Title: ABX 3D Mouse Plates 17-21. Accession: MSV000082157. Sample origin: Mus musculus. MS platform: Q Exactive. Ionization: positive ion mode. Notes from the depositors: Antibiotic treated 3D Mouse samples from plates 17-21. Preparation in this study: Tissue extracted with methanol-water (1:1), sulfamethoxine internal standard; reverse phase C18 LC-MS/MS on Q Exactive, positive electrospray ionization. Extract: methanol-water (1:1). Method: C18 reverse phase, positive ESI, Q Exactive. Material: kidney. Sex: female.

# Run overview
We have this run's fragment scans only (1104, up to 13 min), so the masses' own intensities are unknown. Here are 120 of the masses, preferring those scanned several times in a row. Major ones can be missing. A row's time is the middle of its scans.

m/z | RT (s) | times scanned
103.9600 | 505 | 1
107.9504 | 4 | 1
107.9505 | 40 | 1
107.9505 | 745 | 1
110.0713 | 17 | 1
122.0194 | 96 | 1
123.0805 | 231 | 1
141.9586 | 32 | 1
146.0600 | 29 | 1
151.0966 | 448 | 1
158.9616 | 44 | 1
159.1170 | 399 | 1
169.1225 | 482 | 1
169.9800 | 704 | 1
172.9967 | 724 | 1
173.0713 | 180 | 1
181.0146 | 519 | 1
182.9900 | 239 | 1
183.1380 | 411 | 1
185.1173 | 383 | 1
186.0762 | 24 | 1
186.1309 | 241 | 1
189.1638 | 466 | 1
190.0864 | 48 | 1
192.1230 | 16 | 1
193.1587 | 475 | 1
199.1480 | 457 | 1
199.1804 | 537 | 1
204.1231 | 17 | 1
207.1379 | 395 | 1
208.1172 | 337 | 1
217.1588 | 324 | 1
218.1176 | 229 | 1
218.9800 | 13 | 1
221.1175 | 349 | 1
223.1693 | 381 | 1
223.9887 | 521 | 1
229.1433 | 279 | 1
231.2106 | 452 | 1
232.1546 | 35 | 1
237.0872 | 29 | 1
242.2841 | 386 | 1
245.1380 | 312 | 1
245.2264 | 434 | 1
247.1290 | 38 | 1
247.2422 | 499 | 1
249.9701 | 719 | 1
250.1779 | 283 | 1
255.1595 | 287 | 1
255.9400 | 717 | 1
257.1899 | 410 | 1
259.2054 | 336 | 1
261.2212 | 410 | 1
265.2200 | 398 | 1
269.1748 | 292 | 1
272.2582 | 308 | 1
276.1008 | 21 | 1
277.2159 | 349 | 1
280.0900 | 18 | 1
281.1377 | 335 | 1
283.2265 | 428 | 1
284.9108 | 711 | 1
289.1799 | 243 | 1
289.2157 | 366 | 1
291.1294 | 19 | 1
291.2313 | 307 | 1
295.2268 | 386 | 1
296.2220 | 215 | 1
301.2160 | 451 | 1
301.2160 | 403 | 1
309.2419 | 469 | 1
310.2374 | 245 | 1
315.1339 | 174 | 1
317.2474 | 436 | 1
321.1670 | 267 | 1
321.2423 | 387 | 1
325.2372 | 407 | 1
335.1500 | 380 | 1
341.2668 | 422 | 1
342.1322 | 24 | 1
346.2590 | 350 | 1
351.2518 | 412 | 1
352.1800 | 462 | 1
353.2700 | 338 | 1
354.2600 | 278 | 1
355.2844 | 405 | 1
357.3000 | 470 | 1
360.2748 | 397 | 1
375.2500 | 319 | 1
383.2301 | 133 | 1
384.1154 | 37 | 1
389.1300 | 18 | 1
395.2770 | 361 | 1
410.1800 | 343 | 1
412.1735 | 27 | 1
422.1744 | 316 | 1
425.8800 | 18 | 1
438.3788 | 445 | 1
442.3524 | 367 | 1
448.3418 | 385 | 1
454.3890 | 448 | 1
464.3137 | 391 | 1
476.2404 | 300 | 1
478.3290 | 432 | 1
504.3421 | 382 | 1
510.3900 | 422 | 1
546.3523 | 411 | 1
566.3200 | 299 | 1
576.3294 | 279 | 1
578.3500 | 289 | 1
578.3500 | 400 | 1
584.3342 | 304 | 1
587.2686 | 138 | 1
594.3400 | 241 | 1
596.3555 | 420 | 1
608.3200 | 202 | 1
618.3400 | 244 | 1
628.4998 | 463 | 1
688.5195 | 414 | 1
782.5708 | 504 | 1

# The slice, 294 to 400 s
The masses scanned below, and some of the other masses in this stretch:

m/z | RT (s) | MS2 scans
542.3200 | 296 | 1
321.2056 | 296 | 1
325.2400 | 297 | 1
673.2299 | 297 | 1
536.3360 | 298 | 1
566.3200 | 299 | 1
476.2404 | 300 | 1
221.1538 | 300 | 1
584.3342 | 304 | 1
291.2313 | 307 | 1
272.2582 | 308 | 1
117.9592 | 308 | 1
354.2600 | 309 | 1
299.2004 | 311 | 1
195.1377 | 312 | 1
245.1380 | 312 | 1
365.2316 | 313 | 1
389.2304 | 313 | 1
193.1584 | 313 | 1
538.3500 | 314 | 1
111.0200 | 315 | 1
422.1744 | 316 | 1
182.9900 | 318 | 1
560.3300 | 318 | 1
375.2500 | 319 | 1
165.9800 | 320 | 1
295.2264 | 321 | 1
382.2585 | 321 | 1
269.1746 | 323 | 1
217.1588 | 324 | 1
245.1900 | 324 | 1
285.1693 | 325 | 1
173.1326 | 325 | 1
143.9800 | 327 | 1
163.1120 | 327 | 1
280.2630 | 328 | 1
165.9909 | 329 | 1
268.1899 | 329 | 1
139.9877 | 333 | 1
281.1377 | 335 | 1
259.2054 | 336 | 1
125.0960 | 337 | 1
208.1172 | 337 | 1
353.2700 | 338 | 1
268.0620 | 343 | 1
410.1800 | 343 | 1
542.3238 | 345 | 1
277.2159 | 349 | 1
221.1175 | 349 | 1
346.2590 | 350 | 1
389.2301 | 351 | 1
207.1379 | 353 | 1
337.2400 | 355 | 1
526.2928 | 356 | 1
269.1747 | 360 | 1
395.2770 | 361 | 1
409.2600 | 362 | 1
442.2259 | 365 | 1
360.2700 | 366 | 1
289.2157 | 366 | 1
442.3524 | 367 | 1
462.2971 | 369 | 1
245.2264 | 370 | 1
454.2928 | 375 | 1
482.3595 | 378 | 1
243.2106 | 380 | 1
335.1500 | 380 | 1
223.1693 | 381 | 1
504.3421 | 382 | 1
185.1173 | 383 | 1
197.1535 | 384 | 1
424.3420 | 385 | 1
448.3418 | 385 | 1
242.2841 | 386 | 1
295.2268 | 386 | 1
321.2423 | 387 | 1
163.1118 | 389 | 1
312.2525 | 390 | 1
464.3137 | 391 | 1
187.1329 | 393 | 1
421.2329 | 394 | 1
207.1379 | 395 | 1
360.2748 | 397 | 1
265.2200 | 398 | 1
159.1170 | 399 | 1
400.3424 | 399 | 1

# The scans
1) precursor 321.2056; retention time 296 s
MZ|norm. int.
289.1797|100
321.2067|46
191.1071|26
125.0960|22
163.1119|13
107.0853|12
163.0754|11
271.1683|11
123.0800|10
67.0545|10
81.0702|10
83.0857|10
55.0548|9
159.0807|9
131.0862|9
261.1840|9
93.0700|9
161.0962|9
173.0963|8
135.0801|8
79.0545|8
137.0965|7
Ion C19H29O4+, likely [M+H]+ of C19H28O4; structure open.
Annotated peaks: 55.0548 = C4H7+; 67.0545 = C5H7+; 79.0545 = C6H7+; 81.0702 = C6H9+; 83.0857 = C6H11+; 93.0700 = C7H9+; 107.0853 = C8H11+; 123.0800 = C8H11O+; 125.0960 = C8H13O+; 131.0862 = C10H11+; 135.0801 = C9H11O+; 137.0965 = C9H13O+; 159.0807 = C11H11O+; 161.0962 = C11H13O+; 163.0754 = C10H11O2+; 163.1119 = C11H15O+; 173.0963 = C12H13O+; 191.1071 = C12H15O2+; 261.1840 = C17H25O2+ (C2H4O2 lost); 271.1683 = C18H23O2+; 289.1797 = C18H25O3+ (CH4O lost); 321.2067 = C19H29O4+ (precursor)
Possible structures for C19H28O4 [M+H]+ (probability): CCC1=C(C=CC(=O)CCCCCCCC(=O)OC)CCC1=O: 39%; CCC(=O)C=CC1=C(CCCCCCCC(=O)OC)C(=O)CC1: 4%; CCC=CC=C1C(=O)C=CC1(O)CCCCCCCC(=O)OC: 4%; something else: 53%

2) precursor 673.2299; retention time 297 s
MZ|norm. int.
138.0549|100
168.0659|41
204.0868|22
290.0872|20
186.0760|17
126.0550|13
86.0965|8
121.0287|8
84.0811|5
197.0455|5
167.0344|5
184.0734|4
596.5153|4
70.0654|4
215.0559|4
The ion is C25H41N2O19+. Class: Organooxygen compounds.
Annotated peaks: 84.0811 = C5H10N+; 86.0965 = C5H12N+; 121.0287 = C7H5O2+; 126.0550 = C6H8NO2+; 138.0549 = C7H8NO2+; 167.0344 = C8H7O4+; 168.0659 = C8H10NO3+; 186.0760 = C8H12NO4+; 204.0868 = C8H14NO5+; 290.0872 = C11H16NO8+
Possible structures for C25H42N2O20 [M+H-H2O]+ (probability): beta-Neup5Gc-(2->6)-Galp-(1->4)-GlcpNAc, CC(=O)NC1C(O)OC(CO)C(OC2OC(COC3(C(=O)O)CC(O)C(NC(=O)CO)C(C(O)C(O)CO)O3)C(O)C(O)C2O)C1O: 9%; alpha-Neup5Gc-(2->3)-Galp-(1->4)-GlcNAcp, CC(=O)NC1C(O)OC(CO)C(OC2OC(CO)C(O)C(OC3(C(=O)O)CC(O)C(NC(=O)CO)C(C(O)C(O)CO)O3)C2O)C1O: 4%; something else: 87%

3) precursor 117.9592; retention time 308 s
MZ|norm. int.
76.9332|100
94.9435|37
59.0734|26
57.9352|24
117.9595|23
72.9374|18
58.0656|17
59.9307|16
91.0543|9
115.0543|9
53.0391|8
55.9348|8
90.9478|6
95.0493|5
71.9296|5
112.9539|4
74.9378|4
Reads as inorganic or metal-containing ion.

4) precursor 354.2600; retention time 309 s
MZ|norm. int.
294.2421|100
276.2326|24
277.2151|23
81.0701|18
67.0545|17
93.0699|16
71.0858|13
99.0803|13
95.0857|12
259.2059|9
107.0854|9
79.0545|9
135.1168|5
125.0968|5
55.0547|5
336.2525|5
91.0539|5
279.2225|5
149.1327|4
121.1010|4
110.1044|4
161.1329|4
Low-mass fragments fit 135.1168 C10H15+, 125.0968 C8H13O+, 107.0854 C8H11+, 99.0803 C6H11O+, 95.0857 C7H11+, 93.0699 C7H9+, 81.0701 C6H9+, 79.0545 C6H7+, 71.0858 C5H11+, 67.0545 C5H7+, 55.0547 C4H7+. Formula: undetermined. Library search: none.

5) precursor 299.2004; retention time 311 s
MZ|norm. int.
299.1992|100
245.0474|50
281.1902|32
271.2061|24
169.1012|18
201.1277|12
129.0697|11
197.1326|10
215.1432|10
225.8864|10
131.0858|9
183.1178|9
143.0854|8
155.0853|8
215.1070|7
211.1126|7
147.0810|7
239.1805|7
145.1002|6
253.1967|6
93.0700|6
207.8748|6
The ion is C20H27O2+.
Annotated peaks: 93.0700 = C7H9+; 129.0697 = C10H9+; 131.0858 = C10H11+; 143.0854 = C11H11+; 145.1002 = C11H13+; 147.0810 = C10H11O+; 155.0853 = C12H11+; 169.1012 = C13H13+; 183.1178 = C14H15+; 197.1326 = C15H17+; 201.1277 = C14H17O+ (C6H10O lost); 211.1126 = C15H15O+ (C5H12O lost); 215.1070 = C14H15O2+ (C6H12 lost); 215.1432 = C15H19O+ (C5H8O lost); 239.1805 = C18H23+ (C2H4O2 lost); 271.2061 = C19H27O+ (CO lost); 281.1902 = C20H25O+ (H2O lost); 299.1992 = C20H27O2+ (precursor)

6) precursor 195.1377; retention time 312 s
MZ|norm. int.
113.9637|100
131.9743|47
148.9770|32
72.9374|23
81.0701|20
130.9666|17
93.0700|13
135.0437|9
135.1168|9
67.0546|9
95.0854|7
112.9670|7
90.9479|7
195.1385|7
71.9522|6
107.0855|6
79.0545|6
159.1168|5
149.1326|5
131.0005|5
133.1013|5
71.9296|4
Ion C12H19O2+, likely [M+H]+ of C12H18O2; structure open. Some main peaks are unassigned, so the spectrum may be mixed.

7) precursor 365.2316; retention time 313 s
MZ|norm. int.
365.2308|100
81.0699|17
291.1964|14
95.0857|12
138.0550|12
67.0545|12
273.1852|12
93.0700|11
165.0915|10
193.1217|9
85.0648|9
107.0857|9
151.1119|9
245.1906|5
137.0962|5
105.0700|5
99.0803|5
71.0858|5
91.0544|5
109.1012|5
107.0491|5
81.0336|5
The ion is C21H33O5+. A better scan would help confirm this.
Annotated peaks: 67.0545 = C5H7+; 71.0858 = C5H11+; 81.0336 = C5H5O+; 81.0699 = C6H9+; 85.0648 = C5H9O+; 91.0544 = C7H7+; 93.0700 = C7H9+; 95.0857 = C7H11+; 99.0803 = C6H11O+; 105.0700 = C8H9+; 107.0491 = C7H7O+; 107.0857 = C8H11+; 109.1012 = C8H13+; 137.0962 = C9H13O+; 151.1119 = C10H15O+; 165.0915 = C10H13O2+; 193.1217 = C12H17O2+; 245.1906 = C17H25O+; 273.1852 = C18H25O2+ (C3H8O3 lost); 291.1964 = C18H27O3+ (C3H6O2 lost); 365.2308 = C21H33O5+ (precursor)

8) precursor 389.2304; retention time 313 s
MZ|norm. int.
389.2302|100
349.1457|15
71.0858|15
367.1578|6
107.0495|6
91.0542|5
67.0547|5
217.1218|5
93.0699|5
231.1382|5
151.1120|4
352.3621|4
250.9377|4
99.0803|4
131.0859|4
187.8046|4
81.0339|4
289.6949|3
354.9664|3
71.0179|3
Ion formula probably C21H34NaO5+. A better scan would help confirm this.
Annotated peaks: 67.0547 = C5H7+; 71.0858 = C5H11+; 81.0339 = C5H5O+; 91.0542 = C7H7+; 93.0699 = C7H9+; 99.0803 = C6H11O+; 107.0495 = C7H7O+; 131.0859 = C10H11+; 151.1120 = C10H15O+; 217.1218 = C14H17O2+; 231.1382 = C15H19O2+; 389.2302 = C21H34NaO5+ (precursor)

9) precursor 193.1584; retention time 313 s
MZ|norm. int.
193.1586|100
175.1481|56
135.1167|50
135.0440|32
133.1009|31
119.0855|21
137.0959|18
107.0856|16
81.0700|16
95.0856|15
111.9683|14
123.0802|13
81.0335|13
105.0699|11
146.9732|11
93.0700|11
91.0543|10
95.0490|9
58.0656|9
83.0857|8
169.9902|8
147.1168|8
Ion C13H21O+, likely [M+H]+ of C13H20O; structure open.
Annotated peaks: 81.0335 = C5H5O+; 81.0700 = C6H9+; 83.0857 = C6H11+; 91.0543 = C7H7+; 93.0700 = C7H9+; 95.0490 = C6H7O+ (C7H14 lost); 95.0856 = C7H11+ (C6H10O lost); 105.0699 = C8H9+ (C5H12O lost); 107.0856 = C8H11+ (C5H10O lost); 119.0855 = C9H11+ (C4H10O lost); 123.0802 = C8H11O+ (C5H10 lost); 133.1009 = C10H13+ (C3H8O lost); 135.1167 = C10H15+ (C3H6O lost); 137.0959 = C9H13O+ (C4H8 lost); 147.1168 = C11H15+ (C2H6O lost); 175.1481 = C13H19+ (H2O lost); 193.1586 = C13H21O+ (precursor)

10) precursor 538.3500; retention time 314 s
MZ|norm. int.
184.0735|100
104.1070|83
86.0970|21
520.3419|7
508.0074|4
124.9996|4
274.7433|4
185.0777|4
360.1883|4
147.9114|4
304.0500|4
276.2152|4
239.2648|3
[M+H]+ of LPC 18:1;O, C26H52NO8P.
Annotated peaks: 86.0970 = C5H12N+; 104.1070 = C5H14NO+; 124.9996 = C2H6O4P+; 184.0735 = C5H15NO4P+; 520.3419 = C26H51NO7P+ (H2O lost)

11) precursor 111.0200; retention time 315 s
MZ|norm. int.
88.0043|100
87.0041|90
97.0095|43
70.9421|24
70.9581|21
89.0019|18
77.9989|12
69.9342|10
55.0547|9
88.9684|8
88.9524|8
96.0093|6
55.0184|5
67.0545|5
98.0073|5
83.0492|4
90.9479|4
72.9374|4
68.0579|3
Low-mass fragments fit 55.0184 C3H3O+. Formula: undetermined. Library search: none.

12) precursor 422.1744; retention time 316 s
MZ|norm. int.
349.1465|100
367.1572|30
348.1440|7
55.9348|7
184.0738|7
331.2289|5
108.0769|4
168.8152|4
Ranked ion formulas (unconfirmed): C20H28N3O5S+ 0.26. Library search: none.

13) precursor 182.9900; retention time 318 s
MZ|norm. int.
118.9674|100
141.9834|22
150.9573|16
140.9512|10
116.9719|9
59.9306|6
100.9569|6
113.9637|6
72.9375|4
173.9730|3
Reads as inorganic or metal-containing ion.

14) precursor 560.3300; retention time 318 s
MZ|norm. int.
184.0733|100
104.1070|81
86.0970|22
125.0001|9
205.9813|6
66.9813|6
Elutes with scan 10, and the two masses fit one molecule, C26H52NO8P, as [M+H]+ there and [M+Na]+ here. The ion is then C26H52NNaO8P+.
Annotated peaks: 86.0970 = C5H12N+; 104.1070 = C5H14NO+

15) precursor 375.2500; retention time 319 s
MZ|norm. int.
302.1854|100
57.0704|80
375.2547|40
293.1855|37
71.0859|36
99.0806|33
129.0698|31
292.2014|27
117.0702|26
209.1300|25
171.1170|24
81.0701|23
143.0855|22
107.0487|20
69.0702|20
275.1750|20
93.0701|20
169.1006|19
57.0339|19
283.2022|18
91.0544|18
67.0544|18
Ion formula probably C18H35N2O6+. This spectrum alone may not be enough to confirm it.
Annotated peaks: 57.0339 = C3H5O+; 57.0704 = C4H9+; 67.0544 = C5H7+; 69.0702 = C5H9+; 71.0859 = C5H11+; 81.0701 = C6H9+; 91.0544 = C7H7+; 93.0701 = C7H9+; 99.0806 = C6H11O+; 107.0487 = C7H7O+; 117.0702 = C9H9+; 129.0698 = C10H9+; 143.0855 = C11H11+; 169.1006 = C13H13+; 171.1170 = C13H15+; 275.1750 = C16H23N2O2+; 283.2022 = C15H27N2O3+ (C3H8O3 lost); 293.1855 = C16H25N2O3+
Possible structures for C9H17NO3 [2M+H]+ (probability): 9-amino-9-oxononanoic acid, NC(=O)CCCCCCCC(=O)O: 13%; something else: 87%

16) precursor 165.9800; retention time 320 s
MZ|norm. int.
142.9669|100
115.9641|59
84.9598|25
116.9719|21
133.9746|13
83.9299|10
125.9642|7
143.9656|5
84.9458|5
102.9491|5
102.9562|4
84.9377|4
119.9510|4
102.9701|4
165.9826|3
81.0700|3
Reads as inorganic or metal-containing ion.

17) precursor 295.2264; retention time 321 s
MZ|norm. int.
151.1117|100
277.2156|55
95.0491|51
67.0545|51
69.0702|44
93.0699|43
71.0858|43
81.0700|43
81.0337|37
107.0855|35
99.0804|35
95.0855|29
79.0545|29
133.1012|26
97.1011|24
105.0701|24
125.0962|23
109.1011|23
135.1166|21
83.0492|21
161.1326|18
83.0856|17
Tentatively the lipid FA 18:3;O (C18H30O3, [M+H]+).
Annotated peaks: 67.0545 = C5H7+; 69.0702 = C5H9+; 71.0858 = C5H11+; 79.0545 = C6H7+; 81.0337 = C5H5O+; 81.0700 = C6H9+; 83.0492 = C5H7O+; 83.0856 = C6H11+; 93.0699 = C7H9+; 95.0491 = C6H7O+; 95.0855 = C7H11+; 97.1011 = C7H13+; 99.0804 = C6H11O+; 105.0701 = C8H9+; 107.0855 = C8H11+; 109.1011 = C8H13+; 125.0962 = C8H13O+; 133.1012 = C10H13+; 135.1166 = C10H15+; 151.1117 = C10H15O+; 161.1326 = C12H17+; 277.2156 = C18H29O2+ (H2O lost)

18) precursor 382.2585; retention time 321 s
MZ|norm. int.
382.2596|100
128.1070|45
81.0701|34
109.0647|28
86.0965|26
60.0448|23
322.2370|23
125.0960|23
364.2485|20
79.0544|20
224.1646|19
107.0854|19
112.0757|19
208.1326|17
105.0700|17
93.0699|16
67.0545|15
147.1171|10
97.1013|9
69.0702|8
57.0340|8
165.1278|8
The ion is C21H36NO5+. A better scan would help confirm this.
Annotated peaks: 57.0340 = C3H5O+; 60.0448 = C2H6NO+; 67.0545 = C5H7+; 69.0702 = C5H9+; 79.0544 = C6H7+; 81.0701 = C6H9+; 86.0965 = C5H12N+; 93.0699 = C7H9+; 97.1013 = C7H13+; 105.0700 = C8H9+; 107.0854 = C8H11+; 109.0647 = C7H9O+; 112.0757 = C6H10NO+; 125.0960 = C8H13O+; 128.1070 = C7H14NO+; 147.1171 = C11H15+; 165.1278 = C11H17O+; 208.1326 = C12H18NO2+; 224.1646 = C13H22NO2+; 322.2370 = C19H32NO3+ (C2H4O2 lost); 364.2485 = C21H34NO4+ (H2O lost); 382.2596 = C21H36NO5+ (precursor)

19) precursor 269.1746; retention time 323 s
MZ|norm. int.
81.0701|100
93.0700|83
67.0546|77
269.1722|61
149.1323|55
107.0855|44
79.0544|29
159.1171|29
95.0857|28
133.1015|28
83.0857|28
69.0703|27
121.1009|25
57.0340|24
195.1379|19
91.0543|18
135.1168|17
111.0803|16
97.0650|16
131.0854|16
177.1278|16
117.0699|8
Ranked ion formulas (unconfirmed): C15H25O4+ 0.88. Assuming C15H25O4+: assigned ions: 195.1379 C12H19O2+, 177.1278 C12H17O+, 159.1171 C12H15+, 149.1323 C11H17+, 135.1168 C10H15+, 133.1015 C10H13+, 131.0854 C10H11+, 121.1009 C9H13+, 117.0699 C9H9+, 111.0803 C7H11O+, 107.0855 C8H11+, 97.0650 C6H9O+, 95.0857 C7H11+, 93.0700 C7H9+, 91.0543 C7H7+, 83.0857 C6H11+, 81.0701 C6H9+, 79.0544 C6H7+, 69.0703 C5H9+, 67.0546 C5H7+, 57.0340 C3H5O+. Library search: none.

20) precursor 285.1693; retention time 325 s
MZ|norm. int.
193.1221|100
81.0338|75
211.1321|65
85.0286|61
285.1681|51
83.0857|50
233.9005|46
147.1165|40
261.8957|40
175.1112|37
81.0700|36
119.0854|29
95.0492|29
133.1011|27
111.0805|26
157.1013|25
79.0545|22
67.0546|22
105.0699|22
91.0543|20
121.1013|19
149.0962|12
Ion C15H25O5+, likely [M+H]+ of C15H24O5; structure open. Class: Fatty Acyls.
Annotated peaks: 67.0546 = C5H7+; 79.0545 = C6H7+; 81.0338 = C5H5O+; 81.0700 = C6H9+; 83.0857 = C6H11+; 85.0286 = C4H5O2+; 91.0543 = C7H7+; 95.0492 = C6H7O+; 105.0699 = C8H9+; 111.0805 = C7H11O+; 119.0854 = C9H11+; 121.1013 = C9H13+; 133.1011 = C10H13+; 147.1165 = C11H15+; 149.0962 = C10H13O+; 157.1013 = C12H13+; 175.1112 = C12H15O+; 193.1221 = C12H17O2+ (C3H8O3 lost); 211.1321 = C12H19O3+ (C3H6O2 lost); 285.1681 = C15H25O5+ (precursor)
Possible structures for C15H24O5 [M+H]+ (probability): O=C(CCCCCCCc1ccco1)OCC(O)CO (in silico): 11%; CCC=CCC1C(=O)CCC1CC(=O)OCC(O)CO: 10%; something else: 79%

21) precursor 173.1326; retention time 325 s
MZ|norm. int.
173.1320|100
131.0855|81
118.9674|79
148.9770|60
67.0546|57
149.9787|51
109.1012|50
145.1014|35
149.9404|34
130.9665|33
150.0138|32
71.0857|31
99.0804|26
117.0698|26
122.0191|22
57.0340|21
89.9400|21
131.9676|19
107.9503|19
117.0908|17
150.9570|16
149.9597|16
Ion formula probably C13H17+. May be an in-source fragment. Some main peaks are unassigned, so the spectrum may be mixed.

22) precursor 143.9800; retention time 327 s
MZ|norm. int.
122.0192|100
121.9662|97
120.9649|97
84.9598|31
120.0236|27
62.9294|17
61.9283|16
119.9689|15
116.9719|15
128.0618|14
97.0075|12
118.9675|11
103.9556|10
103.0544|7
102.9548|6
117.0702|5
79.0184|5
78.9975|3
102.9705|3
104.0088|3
Reads as inorganic or metal-containing ion.

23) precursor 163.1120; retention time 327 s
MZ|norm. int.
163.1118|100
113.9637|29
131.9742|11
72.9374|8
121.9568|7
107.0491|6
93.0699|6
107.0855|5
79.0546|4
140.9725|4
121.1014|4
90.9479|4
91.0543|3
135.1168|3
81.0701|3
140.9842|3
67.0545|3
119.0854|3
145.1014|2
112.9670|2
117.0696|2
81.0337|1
Ion formula probably C11H15O+.

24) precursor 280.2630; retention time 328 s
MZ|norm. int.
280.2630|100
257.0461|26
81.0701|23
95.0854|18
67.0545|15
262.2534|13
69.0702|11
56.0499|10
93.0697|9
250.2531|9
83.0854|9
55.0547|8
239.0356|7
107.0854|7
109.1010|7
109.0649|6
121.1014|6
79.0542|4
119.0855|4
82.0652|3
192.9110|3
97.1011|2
The ion is C18H34NO+.
Annotated peaks: 55.0547 = C4H7+; 56.0499 = C3H6N+; 67.0545 = C5H7+; 69.0702 = C5H9+; 79.0542 = C6H7+; 81.0701 = C6H9+; 82.0652 = C5H8N+; 83.0854 = C6H11+; 93.0697 = C7H9+; 95.0854 = C7H11+; 97.1011 = C7H13+; 107.0854 = C8H11+; 109.0649 = C7H9O+; 109.1010 = C8H13+; 119.0855 = C9H11+; 121.1014 = C9H13+; 250.2531 = C17H32N+ (CH2O lost); 262.2534 = C18H32N+ (H2O lost); 280.2630 = C18H34NO+ (precursor)

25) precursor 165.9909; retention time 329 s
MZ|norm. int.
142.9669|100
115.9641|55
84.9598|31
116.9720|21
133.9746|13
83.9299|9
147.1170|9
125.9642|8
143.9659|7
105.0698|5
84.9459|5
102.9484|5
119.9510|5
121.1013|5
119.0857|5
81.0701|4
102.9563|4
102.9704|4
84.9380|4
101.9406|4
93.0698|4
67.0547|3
Reads as inorganic or metal-containing ion.

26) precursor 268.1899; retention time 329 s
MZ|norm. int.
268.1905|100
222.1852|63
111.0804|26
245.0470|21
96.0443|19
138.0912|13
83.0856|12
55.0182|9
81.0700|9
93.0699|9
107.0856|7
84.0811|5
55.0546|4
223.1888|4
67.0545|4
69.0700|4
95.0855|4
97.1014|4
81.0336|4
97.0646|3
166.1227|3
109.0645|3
Ion C15H26NO3+, likely [M+H]+ of C15H25NO3; structure open.
Annotated peaks: 55.0182 = C3H3O+; 55.0546 = C4H7+; 67.0545 = C5H7+; 69.0700 = C5H9+; 81.0336 = C5H5O+; 81.0700 = C6H9+; 83.0856 = C6H11+; 84.0811 = C5H10N+; 93.0699 = C7H9+; 95.0855 = C7H11+; 96.0443 = C5H6NO+; 97.0646 = C6H9O+; 97.1014 = C7H13+; 107.0856 = C8H11+; 109.0645 = C7H9O+; 111.0804 = C7H11O+; 138.0912 = C8H12NO+; 166.1227 = C10H16NO+; 222.1852 = C14H24NO+ (CH2O2 lost); 268.1905 = C15H26NO3+ (precursor)

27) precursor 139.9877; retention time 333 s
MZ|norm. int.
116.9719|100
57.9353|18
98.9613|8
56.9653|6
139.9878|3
Reads as inorganic or metal-containing ion. A better scan would help confirm this.

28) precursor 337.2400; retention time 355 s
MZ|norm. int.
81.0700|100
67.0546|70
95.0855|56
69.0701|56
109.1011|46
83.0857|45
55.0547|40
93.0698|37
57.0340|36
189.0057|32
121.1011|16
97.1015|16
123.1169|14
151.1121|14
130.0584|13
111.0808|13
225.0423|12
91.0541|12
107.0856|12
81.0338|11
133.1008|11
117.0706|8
Ranked ion formulas (unconfirmed): C17H37O4S+ 0.67. Top candidate: [M+H]+ of C17H36O4S. Assuming C17H37O4S+: assigned product ions: 151.1121 C10H15O+, 133.1008 C10H13+, 123.1169 C9H15+, 121.1011 C9H13+, 117.0706 C9H9+, 111.0808 C7H11O+, 109.1011 C8H13+, 107.0856 C8H11+, 97.1015 C7H13+, 95.0855 C7H11+, 93.0698 C7H9+, 91.0541 C7H7+, 83.0857 C6H11+, 81.0700 C6H9+, 81.0338 C5H5O+, 69.0701 C5H9+, 67.0546 C5H7+, 57.0340 C3H5O+, 55.0547 C4H7+. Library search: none.

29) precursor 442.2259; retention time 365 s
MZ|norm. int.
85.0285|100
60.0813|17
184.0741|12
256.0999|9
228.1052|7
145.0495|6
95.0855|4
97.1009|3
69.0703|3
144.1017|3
Low-mass fragments fit 85.0285 C4H5O2+, 60.0813 C3H10N+. Possible markers: 85.0285 (the acylcarnitine marker). Formula: undetermined. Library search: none.

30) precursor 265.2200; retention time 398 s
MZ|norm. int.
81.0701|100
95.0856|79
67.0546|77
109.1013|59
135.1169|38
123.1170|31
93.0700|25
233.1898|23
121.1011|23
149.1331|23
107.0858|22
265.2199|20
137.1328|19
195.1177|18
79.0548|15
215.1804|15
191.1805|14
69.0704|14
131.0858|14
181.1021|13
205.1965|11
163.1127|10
Formula: undetermined. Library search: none.

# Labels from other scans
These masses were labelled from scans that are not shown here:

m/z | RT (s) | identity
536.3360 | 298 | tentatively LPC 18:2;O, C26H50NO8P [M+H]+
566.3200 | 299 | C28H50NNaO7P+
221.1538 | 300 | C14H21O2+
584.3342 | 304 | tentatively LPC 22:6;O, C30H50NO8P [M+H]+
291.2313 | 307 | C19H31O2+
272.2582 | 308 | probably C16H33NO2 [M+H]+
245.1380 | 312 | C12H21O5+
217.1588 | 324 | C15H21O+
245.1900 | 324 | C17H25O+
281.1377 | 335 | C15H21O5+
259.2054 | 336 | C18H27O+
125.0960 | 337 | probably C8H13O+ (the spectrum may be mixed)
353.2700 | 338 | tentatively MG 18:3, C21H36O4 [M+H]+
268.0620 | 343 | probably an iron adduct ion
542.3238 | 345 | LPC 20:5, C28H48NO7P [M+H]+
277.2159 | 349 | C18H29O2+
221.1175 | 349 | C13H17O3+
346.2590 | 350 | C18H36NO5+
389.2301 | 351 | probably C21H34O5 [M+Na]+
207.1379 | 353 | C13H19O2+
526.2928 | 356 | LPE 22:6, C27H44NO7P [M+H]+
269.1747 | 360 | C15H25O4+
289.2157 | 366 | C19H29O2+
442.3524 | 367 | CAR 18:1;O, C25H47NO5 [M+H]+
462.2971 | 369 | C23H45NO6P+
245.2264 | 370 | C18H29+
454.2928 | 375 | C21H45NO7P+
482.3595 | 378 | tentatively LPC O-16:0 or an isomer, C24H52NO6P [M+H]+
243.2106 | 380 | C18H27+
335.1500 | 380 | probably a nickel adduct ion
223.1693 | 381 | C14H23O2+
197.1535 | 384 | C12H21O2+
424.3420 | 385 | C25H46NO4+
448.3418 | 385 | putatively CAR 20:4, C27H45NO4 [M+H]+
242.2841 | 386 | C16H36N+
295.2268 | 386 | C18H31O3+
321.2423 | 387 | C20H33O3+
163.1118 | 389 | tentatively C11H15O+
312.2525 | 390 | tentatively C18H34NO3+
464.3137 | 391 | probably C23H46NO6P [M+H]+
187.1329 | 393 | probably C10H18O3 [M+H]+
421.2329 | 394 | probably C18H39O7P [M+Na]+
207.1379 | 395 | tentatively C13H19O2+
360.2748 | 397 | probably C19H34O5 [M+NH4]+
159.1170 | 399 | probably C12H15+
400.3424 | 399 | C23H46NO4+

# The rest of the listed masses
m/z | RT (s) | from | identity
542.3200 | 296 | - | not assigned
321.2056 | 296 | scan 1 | probably C19H28O4 [M+H]+
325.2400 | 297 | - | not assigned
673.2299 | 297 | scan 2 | C25H41N2O19+
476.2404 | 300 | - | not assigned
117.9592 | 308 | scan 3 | probably an inorganic or metal-containing ion
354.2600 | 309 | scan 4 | not assigned
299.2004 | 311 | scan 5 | C20H27O2+
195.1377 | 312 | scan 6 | probably C12H18O2 [M+H]+ (the spectrum may be mixed)
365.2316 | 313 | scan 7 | probably C21H33O5+
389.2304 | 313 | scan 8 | tentatively C21H34NaO5+
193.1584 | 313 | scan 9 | probably C13H20O [M+H]+
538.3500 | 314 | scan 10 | LPC 18:1;O, C26H52NO8P [M+H]+
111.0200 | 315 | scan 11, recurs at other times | not assigned (perhaps background, or a peak's tail)
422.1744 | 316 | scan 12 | not assigned
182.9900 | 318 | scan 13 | probably an inorganic or metal-containing ion
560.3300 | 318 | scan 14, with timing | probably [M+Na]+ of the molecule that gives 538.3500 (LPC 18:1;O)
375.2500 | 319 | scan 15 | tentatively C18H35N2O6+
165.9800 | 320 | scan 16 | probably an inorganic or metal-containing ion
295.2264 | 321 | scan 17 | tentatively FA 18:3;O, C18H30O3 [M+H]+
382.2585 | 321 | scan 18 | probably C21H36NO5+
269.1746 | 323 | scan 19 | not assigned
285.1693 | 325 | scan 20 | probably C15H24O5 [M+H]+
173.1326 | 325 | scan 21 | tentatively C13H17+ (the spectrum may be mixed)
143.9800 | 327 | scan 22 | probably an inorganic or metal-containing ion
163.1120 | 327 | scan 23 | tentatively C11H15O+
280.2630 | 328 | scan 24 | C18H34NO+
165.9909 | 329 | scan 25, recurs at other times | probably an inorganic or metal-containing ion (perhaps background, or a peak's tail)
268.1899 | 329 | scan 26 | probably C15H25NO3 [M+H]+
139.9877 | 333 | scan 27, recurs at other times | probably an inorganic or metal-containing ion (perhaps background, or a peak's tail)
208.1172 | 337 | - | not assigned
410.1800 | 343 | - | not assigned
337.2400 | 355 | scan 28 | not assigned
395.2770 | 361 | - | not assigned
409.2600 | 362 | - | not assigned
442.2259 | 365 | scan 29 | not assigned
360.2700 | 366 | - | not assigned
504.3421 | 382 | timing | probably [M+Na]+ of the molecule that gives 482.3595 (tentatively LPC O-16:0 or an isomer)
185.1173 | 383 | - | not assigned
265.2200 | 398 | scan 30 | not assigned

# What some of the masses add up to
- At 314 s, 2 masses probably come from one molecule, LPC 18:1;O (C26H52NO8P): 538.3500 [M+H]+ and 560.3300 [M+Na]+.
- At 378 s, 2 masses probably come from one molecule, tentatively LPC O-16:0 or an isomer (C24H52NO6P): 482.3595 [M+H]+ and 504.3421 [M+Na]+.